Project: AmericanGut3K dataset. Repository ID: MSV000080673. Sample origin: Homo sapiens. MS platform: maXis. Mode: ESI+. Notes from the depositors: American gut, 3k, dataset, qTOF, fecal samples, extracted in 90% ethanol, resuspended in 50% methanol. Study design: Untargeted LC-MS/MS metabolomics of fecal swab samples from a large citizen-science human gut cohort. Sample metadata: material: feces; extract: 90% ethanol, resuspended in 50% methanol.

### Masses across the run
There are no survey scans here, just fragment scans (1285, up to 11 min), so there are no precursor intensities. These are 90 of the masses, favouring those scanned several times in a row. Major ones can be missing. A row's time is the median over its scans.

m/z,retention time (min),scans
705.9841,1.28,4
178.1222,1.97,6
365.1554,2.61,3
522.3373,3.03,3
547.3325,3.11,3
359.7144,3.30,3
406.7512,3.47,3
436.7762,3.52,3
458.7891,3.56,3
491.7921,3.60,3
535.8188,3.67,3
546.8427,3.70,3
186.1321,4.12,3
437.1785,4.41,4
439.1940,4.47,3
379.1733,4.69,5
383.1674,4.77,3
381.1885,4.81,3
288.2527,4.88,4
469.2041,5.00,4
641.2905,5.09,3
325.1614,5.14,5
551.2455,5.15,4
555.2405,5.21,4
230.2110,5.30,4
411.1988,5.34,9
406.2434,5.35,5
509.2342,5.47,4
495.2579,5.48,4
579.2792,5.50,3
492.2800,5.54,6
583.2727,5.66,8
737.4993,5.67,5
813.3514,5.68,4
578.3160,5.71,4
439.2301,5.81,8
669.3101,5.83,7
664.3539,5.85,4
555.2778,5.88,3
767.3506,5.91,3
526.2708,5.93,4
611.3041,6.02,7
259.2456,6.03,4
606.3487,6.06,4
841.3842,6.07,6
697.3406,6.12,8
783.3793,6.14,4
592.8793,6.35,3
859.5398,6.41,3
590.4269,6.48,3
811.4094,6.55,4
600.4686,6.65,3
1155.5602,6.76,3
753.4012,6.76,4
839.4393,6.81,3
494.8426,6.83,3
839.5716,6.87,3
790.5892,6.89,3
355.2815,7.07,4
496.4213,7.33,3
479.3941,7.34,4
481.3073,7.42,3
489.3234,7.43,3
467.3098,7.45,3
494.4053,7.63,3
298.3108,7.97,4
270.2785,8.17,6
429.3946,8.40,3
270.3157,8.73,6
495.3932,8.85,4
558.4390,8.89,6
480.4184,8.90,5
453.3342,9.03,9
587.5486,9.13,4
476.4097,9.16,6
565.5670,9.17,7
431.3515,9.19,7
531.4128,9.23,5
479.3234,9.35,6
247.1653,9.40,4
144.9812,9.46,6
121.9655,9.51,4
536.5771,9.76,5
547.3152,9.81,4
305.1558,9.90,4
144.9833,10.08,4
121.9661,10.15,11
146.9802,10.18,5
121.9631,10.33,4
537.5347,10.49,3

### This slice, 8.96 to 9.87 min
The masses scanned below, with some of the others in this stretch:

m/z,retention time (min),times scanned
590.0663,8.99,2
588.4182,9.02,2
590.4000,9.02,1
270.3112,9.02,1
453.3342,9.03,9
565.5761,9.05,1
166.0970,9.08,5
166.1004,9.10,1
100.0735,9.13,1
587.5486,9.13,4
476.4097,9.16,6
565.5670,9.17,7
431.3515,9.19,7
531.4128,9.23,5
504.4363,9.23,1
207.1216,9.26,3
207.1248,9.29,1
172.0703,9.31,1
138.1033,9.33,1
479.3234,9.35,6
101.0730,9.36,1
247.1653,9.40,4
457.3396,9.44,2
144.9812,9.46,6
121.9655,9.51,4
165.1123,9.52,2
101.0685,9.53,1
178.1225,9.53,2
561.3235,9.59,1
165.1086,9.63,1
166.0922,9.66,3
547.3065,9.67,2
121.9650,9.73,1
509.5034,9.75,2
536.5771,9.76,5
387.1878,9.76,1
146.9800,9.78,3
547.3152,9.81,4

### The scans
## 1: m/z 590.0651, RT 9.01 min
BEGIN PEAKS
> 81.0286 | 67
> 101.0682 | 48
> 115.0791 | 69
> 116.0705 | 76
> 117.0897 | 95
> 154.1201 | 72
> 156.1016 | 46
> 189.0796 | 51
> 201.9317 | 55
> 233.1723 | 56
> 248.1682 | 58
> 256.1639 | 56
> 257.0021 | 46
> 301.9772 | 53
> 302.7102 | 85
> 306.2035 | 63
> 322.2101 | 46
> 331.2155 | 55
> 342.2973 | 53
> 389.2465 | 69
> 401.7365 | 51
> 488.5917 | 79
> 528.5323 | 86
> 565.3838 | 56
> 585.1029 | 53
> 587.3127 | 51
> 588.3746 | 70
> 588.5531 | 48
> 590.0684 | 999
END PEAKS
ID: Reads as inorganic or metal-containing ion. This scan alone may not settle the call. (p = 0.78)

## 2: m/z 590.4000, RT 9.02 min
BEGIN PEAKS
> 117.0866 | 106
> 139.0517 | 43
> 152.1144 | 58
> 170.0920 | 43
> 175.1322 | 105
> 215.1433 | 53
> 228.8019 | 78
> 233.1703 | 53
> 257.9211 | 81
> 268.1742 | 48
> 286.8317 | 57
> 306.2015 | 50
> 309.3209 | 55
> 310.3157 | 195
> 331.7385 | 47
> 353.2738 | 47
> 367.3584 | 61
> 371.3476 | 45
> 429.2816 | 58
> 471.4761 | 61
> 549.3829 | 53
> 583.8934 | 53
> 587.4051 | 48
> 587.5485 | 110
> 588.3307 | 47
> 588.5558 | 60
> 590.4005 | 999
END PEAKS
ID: Ion formula probably C32H57NNaO7+. This ion alone may not settle the call.

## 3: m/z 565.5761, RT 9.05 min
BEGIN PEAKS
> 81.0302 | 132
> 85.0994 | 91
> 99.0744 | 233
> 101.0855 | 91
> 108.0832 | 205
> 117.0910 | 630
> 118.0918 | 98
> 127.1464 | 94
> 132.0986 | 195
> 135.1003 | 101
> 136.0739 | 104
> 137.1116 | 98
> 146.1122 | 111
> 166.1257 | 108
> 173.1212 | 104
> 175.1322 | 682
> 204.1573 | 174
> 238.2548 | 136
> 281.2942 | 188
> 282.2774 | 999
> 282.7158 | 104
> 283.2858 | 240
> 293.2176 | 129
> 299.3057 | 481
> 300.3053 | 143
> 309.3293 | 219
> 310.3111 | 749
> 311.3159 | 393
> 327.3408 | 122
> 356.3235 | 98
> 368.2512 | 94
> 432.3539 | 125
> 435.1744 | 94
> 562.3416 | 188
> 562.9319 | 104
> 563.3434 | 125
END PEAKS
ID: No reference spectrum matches. Formula: undetermined. By mass alone: 135.1003 C6H15O3+, 117.0910 C6H13O2+.

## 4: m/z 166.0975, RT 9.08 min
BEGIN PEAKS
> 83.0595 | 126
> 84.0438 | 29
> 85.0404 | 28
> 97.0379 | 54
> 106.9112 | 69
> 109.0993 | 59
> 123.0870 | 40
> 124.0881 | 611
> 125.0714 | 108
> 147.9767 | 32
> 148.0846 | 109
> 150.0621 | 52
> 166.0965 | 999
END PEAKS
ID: C8H12N3O+; most likely C8H11N3O as [M+H]+. No structure assigned.

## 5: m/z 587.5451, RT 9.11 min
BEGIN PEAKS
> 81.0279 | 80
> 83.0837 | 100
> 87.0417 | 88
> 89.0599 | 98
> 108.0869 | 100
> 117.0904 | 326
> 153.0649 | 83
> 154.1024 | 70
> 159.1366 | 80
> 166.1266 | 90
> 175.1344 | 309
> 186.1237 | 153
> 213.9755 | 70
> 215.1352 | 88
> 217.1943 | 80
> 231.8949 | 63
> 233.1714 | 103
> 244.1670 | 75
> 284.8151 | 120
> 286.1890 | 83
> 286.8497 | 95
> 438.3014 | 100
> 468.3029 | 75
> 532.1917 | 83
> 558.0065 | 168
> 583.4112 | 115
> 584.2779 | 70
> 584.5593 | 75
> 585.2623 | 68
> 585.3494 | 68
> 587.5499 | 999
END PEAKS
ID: Ion formula probably C36H72N2NaO2+. This ion alone may not settle the call.

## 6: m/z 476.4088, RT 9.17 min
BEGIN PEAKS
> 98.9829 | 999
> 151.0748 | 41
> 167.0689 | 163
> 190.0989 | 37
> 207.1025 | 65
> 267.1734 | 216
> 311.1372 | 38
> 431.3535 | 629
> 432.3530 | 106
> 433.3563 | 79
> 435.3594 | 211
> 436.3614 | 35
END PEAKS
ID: Ion formula probably C30H54NO3+. This scan alone may not settle the call. Some main peaks are unassigned, so the spectrum may be mixed.

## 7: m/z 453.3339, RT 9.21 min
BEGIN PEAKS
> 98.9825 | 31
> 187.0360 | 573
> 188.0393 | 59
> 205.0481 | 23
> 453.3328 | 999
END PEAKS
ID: Ion formula probably C28H46NaO3+. (p = 0.58).
Annotated peaks: 187.0360 = C9H8NaO3+; 453.3328 = C28H46NaO3+ (precursor)
Chance of each structure for C28H46O3 [M+Na]+: Cc1c(O)cc2c(c1C=O)OC(C)(CCCC(C)CCCC(C)CCCC(C)C)CC2: 11%; Cc1cc(O)c(C=O)c2c1OC(C)(CCCC(C)CCCC(C)CCCC(C)C)CC2: 10%; CC(=O)c1c(O)ccc2c1OC(C)(CCCC(C)CCCC(C)CCCC(C)C)CC2: 6%; CC(=O)c1cc2c(cc1O)OC(C)(CCCC(C)CCCC(C)CCCC(C)C)CC2: 4%; other: 69%

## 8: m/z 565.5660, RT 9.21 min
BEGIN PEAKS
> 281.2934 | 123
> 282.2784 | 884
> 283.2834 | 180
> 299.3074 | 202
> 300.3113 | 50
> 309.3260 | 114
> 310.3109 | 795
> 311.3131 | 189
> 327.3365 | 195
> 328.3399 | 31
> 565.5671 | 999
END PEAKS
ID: Likely N-[2-(hexadecanoylamino)ethyl]octadecanamide, CCCCCCCCCCCCCCCCCC(=O)NCCNC(=O)CCCCCCCCCCCCCCC or a close isomer (C36H72N2O2, [M+H]+). (p = 0.73). Likely class: Fatty Acyls.
Annotated peaks: 281.2934 = C18H37N2+; 282.2784 = C18H36NO+; 309.3260 = C20H41N2+; 310.3109 = C20H40NO+; 327.3365 = C20H43N2O+; 565.5671 = C36H73N2O2+ (precursor)

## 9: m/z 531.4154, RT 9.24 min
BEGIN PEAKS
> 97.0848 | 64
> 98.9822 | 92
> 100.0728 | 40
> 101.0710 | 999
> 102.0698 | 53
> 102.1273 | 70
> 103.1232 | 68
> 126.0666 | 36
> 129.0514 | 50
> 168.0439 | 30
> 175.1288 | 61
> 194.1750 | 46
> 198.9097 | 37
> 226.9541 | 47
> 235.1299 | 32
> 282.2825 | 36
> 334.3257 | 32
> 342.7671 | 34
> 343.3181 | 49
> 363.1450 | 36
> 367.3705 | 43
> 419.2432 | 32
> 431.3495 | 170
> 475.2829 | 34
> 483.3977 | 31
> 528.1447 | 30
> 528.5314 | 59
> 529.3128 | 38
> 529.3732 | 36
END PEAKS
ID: Ion formula probably C32H55N2O4+. (p = 0.59).
Annotated peaks: 101.0710 = C4H9N2O+; 102.1273 = C6H16N+; 103.1232 = C5H15N2+; 343.3181 = C21H43O3+; 431.3495 = C28H47O3+

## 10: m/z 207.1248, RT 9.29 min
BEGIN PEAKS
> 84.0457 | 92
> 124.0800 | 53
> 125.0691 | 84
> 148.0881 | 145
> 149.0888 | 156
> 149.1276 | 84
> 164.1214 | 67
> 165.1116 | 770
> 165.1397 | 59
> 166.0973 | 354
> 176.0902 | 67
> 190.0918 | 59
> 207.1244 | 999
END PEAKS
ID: Ion formula probably C10H15N4O+. This scan alone may not settle the call.

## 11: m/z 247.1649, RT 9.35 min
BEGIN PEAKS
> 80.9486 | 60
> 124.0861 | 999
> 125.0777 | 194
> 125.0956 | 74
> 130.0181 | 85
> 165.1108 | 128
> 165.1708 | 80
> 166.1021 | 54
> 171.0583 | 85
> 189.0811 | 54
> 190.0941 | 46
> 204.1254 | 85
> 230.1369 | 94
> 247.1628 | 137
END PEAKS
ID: The ion is C12H19N6+. This scan alone may not settle the call. (p = 0.92).
Annotated peaks: 124.0861 = C6H10N3+

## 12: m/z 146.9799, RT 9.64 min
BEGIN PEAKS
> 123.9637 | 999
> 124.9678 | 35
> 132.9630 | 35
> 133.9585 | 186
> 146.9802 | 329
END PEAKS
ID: Reads as inorganic or metal-containing ion. (p = 0.80)

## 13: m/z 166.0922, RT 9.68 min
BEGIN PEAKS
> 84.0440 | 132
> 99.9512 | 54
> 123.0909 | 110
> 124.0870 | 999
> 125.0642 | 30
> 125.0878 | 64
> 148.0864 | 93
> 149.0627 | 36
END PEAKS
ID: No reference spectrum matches. Formula: undetermined.

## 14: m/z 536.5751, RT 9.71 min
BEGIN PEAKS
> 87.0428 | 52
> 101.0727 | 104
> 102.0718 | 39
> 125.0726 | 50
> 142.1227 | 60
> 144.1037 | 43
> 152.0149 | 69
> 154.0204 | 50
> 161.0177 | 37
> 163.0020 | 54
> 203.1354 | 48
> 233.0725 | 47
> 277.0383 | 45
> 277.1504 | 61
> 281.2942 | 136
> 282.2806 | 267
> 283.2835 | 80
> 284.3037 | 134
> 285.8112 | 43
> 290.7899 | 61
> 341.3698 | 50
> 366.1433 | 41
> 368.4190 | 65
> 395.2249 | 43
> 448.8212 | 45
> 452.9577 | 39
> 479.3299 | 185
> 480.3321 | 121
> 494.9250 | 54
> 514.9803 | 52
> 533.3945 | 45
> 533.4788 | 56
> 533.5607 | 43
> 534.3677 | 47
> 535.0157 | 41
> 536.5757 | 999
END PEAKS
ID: Ion formula probably C36H74NO+. This scan alone may not settle the call.

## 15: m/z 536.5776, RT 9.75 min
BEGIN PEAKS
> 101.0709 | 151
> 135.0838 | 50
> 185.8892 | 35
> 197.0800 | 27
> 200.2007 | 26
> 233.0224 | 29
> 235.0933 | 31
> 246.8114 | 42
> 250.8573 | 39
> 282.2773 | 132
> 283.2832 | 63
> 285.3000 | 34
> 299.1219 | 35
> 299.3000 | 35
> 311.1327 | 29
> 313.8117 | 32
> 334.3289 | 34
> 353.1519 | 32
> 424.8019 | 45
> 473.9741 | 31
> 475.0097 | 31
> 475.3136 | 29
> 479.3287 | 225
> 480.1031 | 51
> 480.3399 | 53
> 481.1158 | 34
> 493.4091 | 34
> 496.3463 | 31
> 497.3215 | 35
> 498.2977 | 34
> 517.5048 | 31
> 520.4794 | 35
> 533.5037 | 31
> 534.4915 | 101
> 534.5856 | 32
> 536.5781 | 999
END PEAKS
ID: Ion formula probably C36H74NO+. This scan alone may not settle the call.

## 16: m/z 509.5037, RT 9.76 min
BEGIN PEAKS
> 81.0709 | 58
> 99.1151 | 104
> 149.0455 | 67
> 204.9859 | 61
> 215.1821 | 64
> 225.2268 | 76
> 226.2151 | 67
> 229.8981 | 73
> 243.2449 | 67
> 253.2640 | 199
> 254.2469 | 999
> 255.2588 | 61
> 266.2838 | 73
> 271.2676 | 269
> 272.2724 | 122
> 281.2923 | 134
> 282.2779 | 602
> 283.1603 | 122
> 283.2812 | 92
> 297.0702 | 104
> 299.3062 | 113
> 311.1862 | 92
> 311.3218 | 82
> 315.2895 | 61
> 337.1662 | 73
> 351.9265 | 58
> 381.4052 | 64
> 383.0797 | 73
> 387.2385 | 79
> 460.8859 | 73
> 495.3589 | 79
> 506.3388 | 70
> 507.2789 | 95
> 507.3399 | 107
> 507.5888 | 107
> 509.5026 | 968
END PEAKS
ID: Ion formula probably C32H65N2O2+. This scan alone may not settle the call. (p = 0.78).
Annotated peaks: 226.2151 = C14H28NO+; 253.2640 = C16H33N2+; 254.2469 = C16H32NO+; 266.2838 = C18H36N+; 282.2779 = C18H36NO+; 299.3062 = C18H39N2O+; 509.5026 = C32H65N2O2+ (precursor)
Chance of each structure for C32H64N2O2 [M+H]+: N-[2-(tetradecanoylamino)ethyl]hexadecanamide, CCCCCCCCCCCCCCCC(=O)NCCNC(=O)CCCCCCCCCCCCC: 11%; N-[4-(tetradecanoylamino)butyl]tetradecanamide, CCCCCCCCCCCCCC(=O)NCCCCNC(=O)CCCCCCCCCCCCC: 3%; other: 86%

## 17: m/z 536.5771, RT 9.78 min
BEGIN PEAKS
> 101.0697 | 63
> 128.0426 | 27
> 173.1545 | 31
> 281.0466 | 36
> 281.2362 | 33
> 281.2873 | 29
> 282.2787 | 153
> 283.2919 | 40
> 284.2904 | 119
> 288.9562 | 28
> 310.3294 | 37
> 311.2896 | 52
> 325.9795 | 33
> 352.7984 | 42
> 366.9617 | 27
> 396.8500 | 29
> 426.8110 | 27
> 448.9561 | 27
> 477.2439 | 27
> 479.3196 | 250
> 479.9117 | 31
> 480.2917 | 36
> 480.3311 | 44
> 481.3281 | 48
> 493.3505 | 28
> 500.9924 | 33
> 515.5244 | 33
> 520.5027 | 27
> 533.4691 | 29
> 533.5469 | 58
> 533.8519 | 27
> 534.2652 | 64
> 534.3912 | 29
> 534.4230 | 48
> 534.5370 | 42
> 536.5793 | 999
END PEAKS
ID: Ion formula probably C36H74NO+.

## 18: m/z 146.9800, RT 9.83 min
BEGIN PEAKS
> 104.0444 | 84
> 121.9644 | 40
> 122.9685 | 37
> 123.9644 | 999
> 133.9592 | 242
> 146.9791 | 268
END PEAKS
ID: Reads as inorganic or metal-containing ion. (p = 0.80)

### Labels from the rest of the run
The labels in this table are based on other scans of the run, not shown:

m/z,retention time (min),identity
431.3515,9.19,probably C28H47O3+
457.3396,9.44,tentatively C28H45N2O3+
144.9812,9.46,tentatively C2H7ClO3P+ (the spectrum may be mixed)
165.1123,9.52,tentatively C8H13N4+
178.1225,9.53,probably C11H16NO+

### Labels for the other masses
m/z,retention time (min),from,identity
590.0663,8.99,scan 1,probably an inorganic or metal-containing ion
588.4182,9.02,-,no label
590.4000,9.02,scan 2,tentatively C32H57NNaO7+
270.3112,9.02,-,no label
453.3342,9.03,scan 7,tentatively C28H46NaO3+
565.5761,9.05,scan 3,no label
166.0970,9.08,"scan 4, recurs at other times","probably C8H11N3O [M+H]+ (perhaps background, or a peak's tail)"
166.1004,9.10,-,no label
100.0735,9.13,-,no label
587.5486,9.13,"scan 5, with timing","probably [M+Na]+ of the molecule that gives 565.5670 (likely N-[2-(hexadecanoylamino)ethyl]octadecanamide or an isomer), usually a lab contaminant"
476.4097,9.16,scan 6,tentatively C30H54NO3+ (the spectrum may be mixed)
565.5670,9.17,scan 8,"likely N-[2-(hexadecanoylamino)ethyl]octadecanamide or an isomer, C36H72N2O2 [M+H]+, usually a lab contaminant"
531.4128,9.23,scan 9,tentatively C32H55N2O4+
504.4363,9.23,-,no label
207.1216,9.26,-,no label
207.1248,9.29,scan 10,tentatively C10H15N4O+
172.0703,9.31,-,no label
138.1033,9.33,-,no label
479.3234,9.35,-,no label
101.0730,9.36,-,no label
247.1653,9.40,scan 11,probably C12H19N6+
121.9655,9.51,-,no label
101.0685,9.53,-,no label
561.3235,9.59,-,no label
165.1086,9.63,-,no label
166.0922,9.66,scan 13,no label
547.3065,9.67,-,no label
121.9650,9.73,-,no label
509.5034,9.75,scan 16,tentatively C32H65N2O2+
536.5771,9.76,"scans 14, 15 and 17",tentatively C36H74NO+
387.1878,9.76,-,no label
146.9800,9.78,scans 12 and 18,probably an inorganic or metal-containing ion
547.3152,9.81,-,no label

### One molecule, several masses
- At 9.17 min, 2 masses probably come from one molecule, likely N-[2-(hexadecanoylamino)ethyl]octadecanamide or an isomer (C36H72N2O2), usually a lab contaminant: 565.5670 [M+H]+ and 587.5486 [M+Na]+.